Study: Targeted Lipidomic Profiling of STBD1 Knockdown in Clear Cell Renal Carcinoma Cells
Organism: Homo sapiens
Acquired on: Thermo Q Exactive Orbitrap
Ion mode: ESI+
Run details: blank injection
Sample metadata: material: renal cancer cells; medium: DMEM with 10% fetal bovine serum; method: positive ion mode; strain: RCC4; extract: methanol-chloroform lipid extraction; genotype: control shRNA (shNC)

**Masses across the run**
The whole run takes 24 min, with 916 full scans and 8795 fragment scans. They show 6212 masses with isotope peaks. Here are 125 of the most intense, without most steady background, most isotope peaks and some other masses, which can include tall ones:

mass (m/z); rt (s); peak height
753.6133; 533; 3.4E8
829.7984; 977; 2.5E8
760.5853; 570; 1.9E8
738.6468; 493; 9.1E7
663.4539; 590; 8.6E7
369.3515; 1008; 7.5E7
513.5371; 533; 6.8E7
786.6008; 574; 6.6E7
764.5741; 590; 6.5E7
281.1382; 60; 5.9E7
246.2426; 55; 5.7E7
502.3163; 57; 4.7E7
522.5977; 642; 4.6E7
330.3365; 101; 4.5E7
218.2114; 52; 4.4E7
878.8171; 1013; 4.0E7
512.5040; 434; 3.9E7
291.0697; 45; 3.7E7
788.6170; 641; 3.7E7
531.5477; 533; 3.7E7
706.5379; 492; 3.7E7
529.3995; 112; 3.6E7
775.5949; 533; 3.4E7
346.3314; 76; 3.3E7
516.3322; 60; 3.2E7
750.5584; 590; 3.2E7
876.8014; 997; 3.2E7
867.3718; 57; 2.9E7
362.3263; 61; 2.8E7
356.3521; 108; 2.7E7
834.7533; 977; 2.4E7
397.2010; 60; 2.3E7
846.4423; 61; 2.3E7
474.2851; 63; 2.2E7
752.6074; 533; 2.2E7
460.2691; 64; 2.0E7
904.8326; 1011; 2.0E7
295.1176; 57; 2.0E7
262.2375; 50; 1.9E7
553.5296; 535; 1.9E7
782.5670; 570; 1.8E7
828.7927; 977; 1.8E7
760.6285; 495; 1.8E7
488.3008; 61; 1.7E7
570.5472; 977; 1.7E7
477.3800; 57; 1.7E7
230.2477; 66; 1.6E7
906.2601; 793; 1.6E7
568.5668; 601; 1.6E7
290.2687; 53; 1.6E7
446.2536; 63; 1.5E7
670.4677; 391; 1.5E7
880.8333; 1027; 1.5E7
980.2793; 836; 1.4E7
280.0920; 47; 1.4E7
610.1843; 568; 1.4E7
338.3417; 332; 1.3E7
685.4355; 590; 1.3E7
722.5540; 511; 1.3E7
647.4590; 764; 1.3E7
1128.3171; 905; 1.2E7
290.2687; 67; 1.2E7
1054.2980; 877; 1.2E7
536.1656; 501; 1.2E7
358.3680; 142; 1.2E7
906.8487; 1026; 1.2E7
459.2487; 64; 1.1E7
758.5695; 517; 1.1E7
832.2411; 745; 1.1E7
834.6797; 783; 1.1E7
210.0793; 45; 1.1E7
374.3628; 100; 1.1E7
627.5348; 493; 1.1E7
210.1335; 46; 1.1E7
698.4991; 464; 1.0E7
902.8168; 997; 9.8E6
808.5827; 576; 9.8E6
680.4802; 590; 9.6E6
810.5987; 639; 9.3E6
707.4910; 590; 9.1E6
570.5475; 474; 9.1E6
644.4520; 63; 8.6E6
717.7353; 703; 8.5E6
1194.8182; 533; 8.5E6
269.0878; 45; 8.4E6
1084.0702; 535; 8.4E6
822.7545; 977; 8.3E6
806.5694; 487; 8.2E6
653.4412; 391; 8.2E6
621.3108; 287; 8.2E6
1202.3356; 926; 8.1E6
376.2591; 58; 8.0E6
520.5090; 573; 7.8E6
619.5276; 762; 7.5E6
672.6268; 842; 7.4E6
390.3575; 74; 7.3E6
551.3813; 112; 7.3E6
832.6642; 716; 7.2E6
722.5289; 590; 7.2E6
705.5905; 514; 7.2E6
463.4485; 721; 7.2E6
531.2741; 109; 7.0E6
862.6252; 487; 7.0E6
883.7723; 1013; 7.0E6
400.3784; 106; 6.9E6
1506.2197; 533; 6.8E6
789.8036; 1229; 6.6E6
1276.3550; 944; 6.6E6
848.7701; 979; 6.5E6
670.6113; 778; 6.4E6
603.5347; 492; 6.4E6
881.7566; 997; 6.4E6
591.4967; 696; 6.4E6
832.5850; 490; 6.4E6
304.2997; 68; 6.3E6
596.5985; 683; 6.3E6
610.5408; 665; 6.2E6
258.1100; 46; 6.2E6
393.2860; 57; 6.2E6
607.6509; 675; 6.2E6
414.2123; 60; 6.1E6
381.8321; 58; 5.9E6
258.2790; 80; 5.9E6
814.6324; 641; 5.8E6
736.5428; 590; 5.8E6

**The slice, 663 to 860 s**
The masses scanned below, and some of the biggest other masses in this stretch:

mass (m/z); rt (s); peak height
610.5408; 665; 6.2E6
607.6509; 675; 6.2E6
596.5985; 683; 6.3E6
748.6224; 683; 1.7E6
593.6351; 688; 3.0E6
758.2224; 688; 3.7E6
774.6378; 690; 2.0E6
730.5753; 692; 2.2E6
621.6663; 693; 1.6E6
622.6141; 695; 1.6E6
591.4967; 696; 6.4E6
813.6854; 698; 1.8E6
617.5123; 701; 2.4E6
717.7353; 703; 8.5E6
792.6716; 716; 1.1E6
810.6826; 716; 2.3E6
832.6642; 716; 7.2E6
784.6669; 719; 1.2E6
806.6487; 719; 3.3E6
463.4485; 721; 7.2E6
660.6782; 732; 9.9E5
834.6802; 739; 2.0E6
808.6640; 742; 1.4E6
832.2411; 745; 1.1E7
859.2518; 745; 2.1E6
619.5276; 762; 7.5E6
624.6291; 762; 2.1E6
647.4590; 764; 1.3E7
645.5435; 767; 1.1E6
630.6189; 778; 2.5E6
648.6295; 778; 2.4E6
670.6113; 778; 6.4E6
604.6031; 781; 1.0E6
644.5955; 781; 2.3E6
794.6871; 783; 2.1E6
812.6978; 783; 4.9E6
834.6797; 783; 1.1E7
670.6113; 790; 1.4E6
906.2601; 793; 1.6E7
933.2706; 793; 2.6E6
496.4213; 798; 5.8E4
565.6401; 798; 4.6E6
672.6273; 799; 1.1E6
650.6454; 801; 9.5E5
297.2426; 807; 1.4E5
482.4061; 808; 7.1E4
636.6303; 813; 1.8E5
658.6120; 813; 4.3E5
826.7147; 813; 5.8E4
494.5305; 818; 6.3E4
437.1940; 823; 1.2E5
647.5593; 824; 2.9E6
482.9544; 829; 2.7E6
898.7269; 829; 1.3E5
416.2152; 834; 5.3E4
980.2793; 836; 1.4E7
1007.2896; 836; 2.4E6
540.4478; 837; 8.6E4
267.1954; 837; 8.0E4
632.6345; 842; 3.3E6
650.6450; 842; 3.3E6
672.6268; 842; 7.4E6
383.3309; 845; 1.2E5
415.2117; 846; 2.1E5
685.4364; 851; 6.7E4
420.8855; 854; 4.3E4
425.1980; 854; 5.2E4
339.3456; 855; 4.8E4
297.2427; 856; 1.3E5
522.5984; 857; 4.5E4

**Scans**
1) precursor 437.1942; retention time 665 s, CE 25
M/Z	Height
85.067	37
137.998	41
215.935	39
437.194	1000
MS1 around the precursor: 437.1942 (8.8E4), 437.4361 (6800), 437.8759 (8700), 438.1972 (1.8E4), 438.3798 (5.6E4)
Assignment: Ion formula probably C24H30NaO6+. This ion alone may not settle the call.

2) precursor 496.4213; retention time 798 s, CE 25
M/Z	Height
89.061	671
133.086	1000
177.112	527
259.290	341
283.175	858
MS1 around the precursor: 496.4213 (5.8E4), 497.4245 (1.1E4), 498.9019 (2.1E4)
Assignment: Ion formula probably C26H58NO7+. The call may need more than this one scan.

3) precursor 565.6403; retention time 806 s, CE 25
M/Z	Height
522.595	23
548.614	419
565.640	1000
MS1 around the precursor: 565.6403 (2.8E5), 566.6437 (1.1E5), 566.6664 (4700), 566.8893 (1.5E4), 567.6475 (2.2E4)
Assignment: The ion is C38H81N2+. (p = 0.98). Likely class: Organonitrogen compounds.
Assigned peaks:
- m/z 548.614 C38H78N+ loss of NH3
- m/z 565.640 C38H81N2+ (precursor)

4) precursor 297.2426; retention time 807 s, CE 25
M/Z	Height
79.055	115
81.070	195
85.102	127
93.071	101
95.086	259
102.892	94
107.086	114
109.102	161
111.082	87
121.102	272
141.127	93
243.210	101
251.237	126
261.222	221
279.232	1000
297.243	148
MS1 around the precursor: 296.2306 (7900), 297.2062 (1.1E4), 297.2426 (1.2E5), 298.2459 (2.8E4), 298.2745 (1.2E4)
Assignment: The ion is C18H33O3+. (p = 1.00).
Assigned peaks:
- m/z 79.055 C6H7+
- m/z 81.070 C6H9+
- m/z 85.102 C6H13+
- m/z 93.071 C7H9+
- m/z 95.086 C7H11+
- m/z 107.086 C8H11+ loss of C10H22O3
- m/z 109.102 C8H13+ loss of C10H20O3
- m/z 111.082 C7H11O+ loss of C11H22O2
- m/z 121.102 C9H13+ loss of C9H20O3
- m/z 141.127 C9H17O+ loss of C9H16O2
- m/z 261.222 C18H29O+ loss of 2 H2O
- m/z 279.232 C18H31O2+ loss of H2O
- m/z 297.243 C18H33O3+ (precursor)

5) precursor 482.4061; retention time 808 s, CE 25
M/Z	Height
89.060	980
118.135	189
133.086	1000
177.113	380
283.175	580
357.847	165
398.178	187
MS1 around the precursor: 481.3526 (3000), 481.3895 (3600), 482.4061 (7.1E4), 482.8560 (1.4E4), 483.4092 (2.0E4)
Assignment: Likely formula C25H52O7 ([M+NH4]+, ion C25H56NO7+). (p = 0.92).
Possible structures for C25H52O7 [M+NH4]+ (probability):
- CCCCCCCCCCCCCOCCOCCOCCOCCOCCOCCO, p=0.28
- CCCCCCCCCCCC(C)OCCOCCOCCOCCOCCOCCO (in silico), p=0.06
- none of these, p=0.66

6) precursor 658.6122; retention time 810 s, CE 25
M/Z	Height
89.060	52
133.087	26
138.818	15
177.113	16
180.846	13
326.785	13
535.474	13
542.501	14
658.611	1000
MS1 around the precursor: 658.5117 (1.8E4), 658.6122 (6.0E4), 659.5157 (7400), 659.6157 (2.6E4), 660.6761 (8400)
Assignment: Lipid Cer 41:1;O2 (C41H81NO3, [M+Na]+); chains and positions are not fixed. This ion alone may not settle the call. (p = 0.93)

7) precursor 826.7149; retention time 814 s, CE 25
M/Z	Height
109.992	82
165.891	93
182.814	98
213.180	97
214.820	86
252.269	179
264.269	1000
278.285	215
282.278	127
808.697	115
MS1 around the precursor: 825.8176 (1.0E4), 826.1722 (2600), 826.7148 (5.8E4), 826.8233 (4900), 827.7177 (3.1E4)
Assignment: Lipid: HexCer 18:1;O2/25:0 (C49H95NO8, [M+H]+).
Assigned peaks:
- m/z 252.269 C17H34N+

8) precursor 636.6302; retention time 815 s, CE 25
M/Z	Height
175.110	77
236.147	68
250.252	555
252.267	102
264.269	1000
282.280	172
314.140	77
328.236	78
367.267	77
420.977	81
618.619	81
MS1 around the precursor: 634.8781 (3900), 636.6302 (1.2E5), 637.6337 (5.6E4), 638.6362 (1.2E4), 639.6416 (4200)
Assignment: Appears at about the same time as scan 6, and together they fit one molecule, C41H81NO3, as [M+Na]+ there and [M+H]+ here. The fragments point to ceramide: Cer 18:1;O2/23:0, C41H81NO3, [M+H]+.
Assigned peaks:
- m/z 282.280 C18H36NO+

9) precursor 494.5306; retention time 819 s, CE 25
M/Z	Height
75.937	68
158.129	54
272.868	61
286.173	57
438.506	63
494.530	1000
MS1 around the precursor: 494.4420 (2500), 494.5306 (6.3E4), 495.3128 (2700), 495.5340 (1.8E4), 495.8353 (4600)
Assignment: Likely inorganic or metal-containing ion. (p = 0.65)

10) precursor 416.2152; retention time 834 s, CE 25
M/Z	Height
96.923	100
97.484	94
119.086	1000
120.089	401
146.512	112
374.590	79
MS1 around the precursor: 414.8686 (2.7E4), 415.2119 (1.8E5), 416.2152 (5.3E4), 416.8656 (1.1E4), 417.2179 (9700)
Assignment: Ion formula probably C24H31O6+. What was isolated is the M+1 isotope of that ion. (p = 0.90)

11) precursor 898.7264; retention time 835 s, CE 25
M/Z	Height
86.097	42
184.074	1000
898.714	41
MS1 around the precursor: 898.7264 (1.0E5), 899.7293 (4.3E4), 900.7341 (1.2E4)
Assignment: Level 3: PC 44:2 | C52H100NO8P | [M+H]+.
Assigned peaks:
- m/z 86.097 C5H12N+
- m/z 184.074 C5H15NO4P+

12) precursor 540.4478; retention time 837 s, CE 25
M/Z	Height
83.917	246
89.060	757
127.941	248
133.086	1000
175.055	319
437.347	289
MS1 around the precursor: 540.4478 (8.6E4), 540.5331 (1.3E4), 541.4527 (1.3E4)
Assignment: Likely formula C28H58O8 ([M+NH4]+, ion C28H62NO8+). (p = 0.71).
Possible structures for C28H58O8 [M+NH4]+ (probability):
- CCCCCCCCCCCCCCOCCOCCOCCOCCOCCOCCOCCO, p=0.39
- CCCCCCCCOCC(O)COCCOCCOCCOCC(O)COCCCCCCCC, p=0.03
- none of these, p=0.58

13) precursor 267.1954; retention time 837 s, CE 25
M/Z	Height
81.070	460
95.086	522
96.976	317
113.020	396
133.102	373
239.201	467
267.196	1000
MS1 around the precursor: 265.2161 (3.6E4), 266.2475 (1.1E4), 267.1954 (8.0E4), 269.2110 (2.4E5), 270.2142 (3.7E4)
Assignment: Ion formula probably C16H27O3+. (p = 0.71).
Assigned peaks:
- m/z 81.070 C6H9+ loss of C10H18O3
- m/z 95.086 C7H11+ loss of C9H16O3
- m/z 133.102 C10H13+ loss of C6H14O3
- m/z 239.201 C15H27O2+ loss of CO
- m/z 267.196 C16H27O3+ (precursor)

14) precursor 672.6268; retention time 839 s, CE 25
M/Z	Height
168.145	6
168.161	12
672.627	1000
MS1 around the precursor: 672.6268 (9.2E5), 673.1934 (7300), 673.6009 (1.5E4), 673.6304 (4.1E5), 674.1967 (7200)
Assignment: The ion is C42H83NNaO3+. This ion alone may not settle the call.

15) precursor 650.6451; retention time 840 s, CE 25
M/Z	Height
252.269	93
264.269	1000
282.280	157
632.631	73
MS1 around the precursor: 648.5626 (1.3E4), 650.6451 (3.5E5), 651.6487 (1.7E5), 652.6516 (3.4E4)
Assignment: Lipid: Cer 18:1;O2/24:0 (C42H83NO3, [M+H]+).

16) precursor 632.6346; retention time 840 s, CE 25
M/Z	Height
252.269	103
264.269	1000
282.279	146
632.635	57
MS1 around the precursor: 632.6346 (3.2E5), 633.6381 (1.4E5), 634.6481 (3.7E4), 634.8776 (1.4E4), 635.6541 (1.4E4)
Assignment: Elutes with scan 15, and the two masses fit one molecule, C42H83NO3, as [M+H]+ there and [M+H-H2O]+ here. Level 3: Cer 18:1;O2/24:0 | C42H83NO3 | [M+H-H2O]+.

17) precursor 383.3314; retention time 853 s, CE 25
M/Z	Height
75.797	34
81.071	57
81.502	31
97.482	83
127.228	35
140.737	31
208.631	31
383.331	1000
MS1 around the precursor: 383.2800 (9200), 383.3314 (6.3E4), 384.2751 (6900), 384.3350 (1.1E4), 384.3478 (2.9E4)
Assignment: The ion is C27H43O+. This scan alone may not settle the call.

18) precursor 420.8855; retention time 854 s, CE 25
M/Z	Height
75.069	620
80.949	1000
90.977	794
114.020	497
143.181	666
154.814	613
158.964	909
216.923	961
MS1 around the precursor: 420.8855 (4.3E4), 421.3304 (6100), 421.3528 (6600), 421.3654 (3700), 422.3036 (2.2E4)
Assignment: Likely inorganic or metal-containing ion. (p = 0.80)

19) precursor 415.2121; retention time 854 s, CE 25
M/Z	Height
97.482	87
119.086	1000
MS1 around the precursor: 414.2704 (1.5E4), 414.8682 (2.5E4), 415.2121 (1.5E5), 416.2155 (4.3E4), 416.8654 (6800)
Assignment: The ion is C24H31O6+. (p = 0.92).
Assigned peaks:
- m/z 119.086 C9H11+

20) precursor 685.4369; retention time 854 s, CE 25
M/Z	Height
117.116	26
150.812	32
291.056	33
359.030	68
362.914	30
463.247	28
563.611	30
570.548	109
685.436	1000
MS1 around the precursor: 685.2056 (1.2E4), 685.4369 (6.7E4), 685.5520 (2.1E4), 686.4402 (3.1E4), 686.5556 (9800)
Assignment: The ion is C42H63NaO4P+. This ion alone may not settle the call.

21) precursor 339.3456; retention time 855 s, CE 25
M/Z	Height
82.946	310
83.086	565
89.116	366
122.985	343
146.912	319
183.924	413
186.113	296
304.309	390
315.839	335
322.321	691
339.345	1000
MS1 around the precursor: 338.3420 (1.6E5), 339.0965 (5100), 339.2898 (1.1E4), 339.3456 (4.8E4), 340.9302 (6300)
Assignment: The ion is C22H44NO+. What was isolated is the M+1 isotope of that ion.

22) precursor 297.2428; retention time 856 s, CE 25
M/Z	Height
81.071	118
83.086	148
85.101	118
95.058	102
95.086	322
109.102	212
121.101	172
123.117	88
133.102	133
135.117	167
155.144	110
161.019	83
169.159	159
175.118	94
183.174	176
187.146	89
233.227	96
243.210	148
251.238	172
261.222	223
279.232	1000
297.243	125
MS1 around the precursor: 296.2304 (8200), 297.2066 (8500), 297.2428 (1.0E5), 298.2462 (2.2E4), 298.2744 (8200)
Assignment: The ion is C18H33O3+. (p = 1.00).
Assigned peaks:
- m/z 81.071 C6H9+
- m/z 83.086 C6H11+
- m/z 85.101 C6H13+
- m/z 95.086 C7H11+
- m/z 109.102 C8H13+ loss of C10H20O3
- m/z 121.101 C9H13+ loss of C9H20O3
- m/z 123.117 C9H15+ loss of C9H18O3
- m/z 133.102 C10H13+
- m/z 135.117 C10H15+ loss of C8H18O3
- m/z 155.144 C10H19O+ loss of C8H14O2
- m/z 169.159 C11H21O+ loss of C7H12O2
- m/z 183.174 C12H23O+ loss of C6H10O2
- m/z 233.227 C17H29+ loss of CH2O2 + H2O
- m/z 251.238 C17H31O+ loss of CH2O2
- m/z 261.222 C18H29O+ loss of 2 H2O
- m/z 297.243 C18H33O3+ (precursor)

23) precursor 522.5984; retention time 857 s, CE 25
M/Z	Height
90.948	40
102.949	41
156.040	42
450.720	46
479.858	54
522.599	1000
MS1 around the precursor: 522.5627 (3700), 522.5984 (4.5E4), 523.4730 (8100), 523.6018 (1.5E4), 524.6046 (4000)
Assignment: Ion formula probably C36H76N+.

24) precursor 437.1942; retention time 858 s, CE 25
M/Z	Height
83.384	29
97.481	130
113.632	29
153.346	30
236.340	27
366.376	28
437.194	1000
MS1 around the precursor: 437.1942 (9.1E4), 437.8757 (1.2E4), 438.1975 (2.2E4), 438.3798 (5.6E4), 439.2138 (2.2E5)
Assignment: Ion formula probably C24H30NaO6+. This ion alone may not settle the call.

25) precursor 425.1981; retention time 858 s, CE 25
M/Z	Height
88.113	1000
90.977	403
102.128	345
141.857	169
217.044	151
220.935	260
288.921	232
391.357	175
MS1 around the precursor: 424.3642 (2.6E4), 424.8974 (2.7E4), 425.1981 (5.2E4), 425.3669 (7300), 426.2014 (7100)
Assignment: Fragments with one fitting formula: 102.128 C6H16N+, 88.113 C5H14N+.

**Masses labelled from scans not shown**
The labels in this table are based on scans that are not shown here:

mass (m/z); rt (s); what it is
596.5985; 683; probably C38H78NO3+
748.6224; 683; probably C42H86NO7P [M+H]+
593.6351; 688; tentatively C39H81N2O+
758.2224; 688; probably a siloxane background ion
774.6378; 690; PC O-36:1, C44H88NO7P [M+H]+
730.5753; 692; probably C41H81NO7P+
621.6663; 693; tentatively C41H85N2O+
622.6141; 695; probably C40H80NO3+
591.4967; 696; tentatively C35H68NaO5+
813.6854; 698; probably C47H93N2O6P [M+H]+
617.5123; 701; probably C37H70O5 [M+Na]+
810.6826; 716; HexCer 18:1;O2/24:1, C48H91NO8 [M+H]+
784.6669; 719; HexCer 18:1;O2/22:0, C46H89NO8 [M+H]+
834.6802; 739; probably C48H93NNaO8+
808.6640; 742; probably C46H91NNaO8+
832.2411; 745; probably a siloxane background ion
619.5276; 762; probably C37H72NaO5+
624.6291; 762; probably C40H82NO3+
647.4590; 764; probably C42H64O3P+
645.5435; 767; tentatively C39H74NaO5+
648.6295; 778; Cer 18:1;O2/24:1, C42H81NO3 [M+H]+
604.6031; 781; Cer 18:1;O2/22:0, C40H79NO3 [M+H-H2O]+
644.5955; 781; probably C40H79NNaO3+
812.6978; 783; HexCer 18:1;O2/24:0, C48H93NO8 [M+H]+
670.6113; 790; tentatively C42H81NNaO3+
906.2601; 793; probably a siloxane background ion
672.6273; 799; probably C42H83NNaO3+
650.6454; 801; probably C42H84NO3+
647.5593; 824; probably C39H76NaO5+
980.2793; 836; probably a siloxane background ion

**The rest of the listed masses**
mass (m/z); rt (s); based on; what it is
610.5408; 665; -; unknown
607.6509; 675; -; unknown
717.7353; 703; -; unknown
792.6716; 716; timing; probably [M+H-H2O]+ of the molecule that gives 810.6826 (HexCer 18:1;O2/24:1)
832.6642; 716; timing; probably [M+Na]+ of the molecule that gives 810.6826 (HexCer 18:1;O2/24:1)
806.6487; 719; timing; probably [M+Na]+ of the molecule that gives 784.6669 (HexCer 18:1;O2/22:0)
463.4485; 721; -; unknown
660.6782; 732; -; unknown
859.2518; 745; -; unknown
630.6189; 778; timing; probably [M+H-H2O]+ of the molecule that gives 648.6295 (Cer 18:1;O2/24:1)
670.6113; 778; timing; probably [M+Na]+ of the molecule that gives 648.6295 (Cer 18:1;O2/24:1)
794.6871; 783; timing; probably [M+H-H2O]+ of the molecule that gives 812.6978 (HexCer 18:1;O2/24:0)
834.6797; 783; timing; probably [M+Na]+ of the molecule that gives 812.6978 (HexCer 18:1;O2/24:0)
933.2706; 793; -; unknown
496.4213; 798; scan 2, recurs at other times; tentatively C26H58NO7+ (perhaps background, or a peak's tail)
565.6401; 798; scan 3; C38H81N2+
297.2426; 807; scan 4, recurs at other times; C18H33O3+ (perhaps background, or a peak's tail)
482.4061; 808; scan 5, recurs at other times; probably C25H52O7 [M+NH4]+ (perhaps background, or a peak's tail)
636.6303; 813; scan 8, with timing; probably [M+H]+ of the molecule that gives 658.6120 (likely Cer 41:1;O2)
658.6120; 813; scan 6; likely Cer 41:1;O2, C41H81NO3 [M+Na]+
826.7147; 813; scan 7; HexCer 18:1;O2/25:0, C49H95NO8 [M+H]+
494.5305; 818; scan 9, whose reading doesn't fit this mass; unknown
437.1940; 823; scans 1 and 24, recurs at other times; tentatively C24H30NaO6+ (perhaps background, or a peak's tail)
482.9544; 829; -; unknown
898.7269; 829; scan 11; PC 44:2, C52H100NO8P [M+H]+
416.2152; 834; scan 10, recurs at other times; perhaps an isotope peak of C24H31O6+ (perhaps background, or a peak's tail)
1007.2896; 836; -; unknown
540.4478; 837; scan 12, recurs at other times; probably C28H58O8 [M+NH4]+ (perhaps background, or a peak's tail)
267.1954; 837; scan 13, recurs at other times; tentatively C16H27O3+ (perhaps background, or a peak's tail)
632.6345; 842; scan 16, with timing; probably [M+H-H2O]+ of the molecule that gives 650.6450 (Cer 18:1;O2/24:0)
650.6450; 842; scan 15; Cer 18:1;O2/24:0, C42H83NO3 [M+H]+
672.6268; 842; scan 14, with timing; probably [M+Na]+ of the molecule that gives 650.6450 (Cer 18:1;O2/24:0)
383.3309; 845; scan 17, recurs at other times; probably C27H43O+ (perhaps background, or a peak's tail)
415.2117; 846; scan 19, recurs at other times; C24H31O6+ (perhaps background, or a peak's tail)
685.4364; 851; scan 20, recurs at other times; probably C42H63NaO4P+ (perhaps background, or a peak's tail)
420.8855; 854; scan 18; probably an inorganic or metal-containing ion
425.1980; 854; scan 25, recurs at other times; unknown (perhaps background, or a peak's tail)
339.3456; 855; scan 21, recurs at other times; perhaps an isotope peak of C22H44NO+ (perhaps background, or a peak's tail)
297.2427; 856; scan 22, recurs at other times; C18H33O3+ (perhaps background, or a peak's tail)
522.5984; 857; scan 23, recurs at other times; tentatively C36H76N+ (perhaps background, or a peak's tail)

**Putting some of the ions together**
- At 716 s, 3 masses probably come from one molecule, HexCer 18:1;O2/24:1 (C48H91NO8): 810.6826 [M+H]+, 832.6642 [M+Na]+ and 792.6716 [M+H-H2O]+.
- At 719 s, 2 masses probably come from one molecule, HexCer 18:1;O2/22:0 (C46H89NO8): 784.6669 [M+H]+ and 806.6487 [M+Na]+.
- At 778 s, 3 masses probably come from one molecule, Cer 18:1;O2/24:1 (C42H81NO3): 648.6295 [M+H]+, 670.6113 [M+Na]+ and 630.6189 [M+H-H2O]+.
- At 783 s, 3 masses probably come from one molecule, HexCer 18:1;O2/24:0 (C48H93NO8): 812.6978 [M+H]+, 834.6797 [M+Na]+ and 794.6871 [M+H-H2O]+.
- At 813 s, 2 masses probably come from one molecule, likely Cer 41:1;O2 (C41H81NO3): 658.6120 [M+Na]+ and 636.6303 [M+H]+.
- At 842 s, 3 masses probably come from one molecule, Cer 18:1;O2/24:0 (C42H83NO3): 650.6450 [M+H]+, 672.6268 [M+Na]+ and 632.6345 [M+H-H2O]+.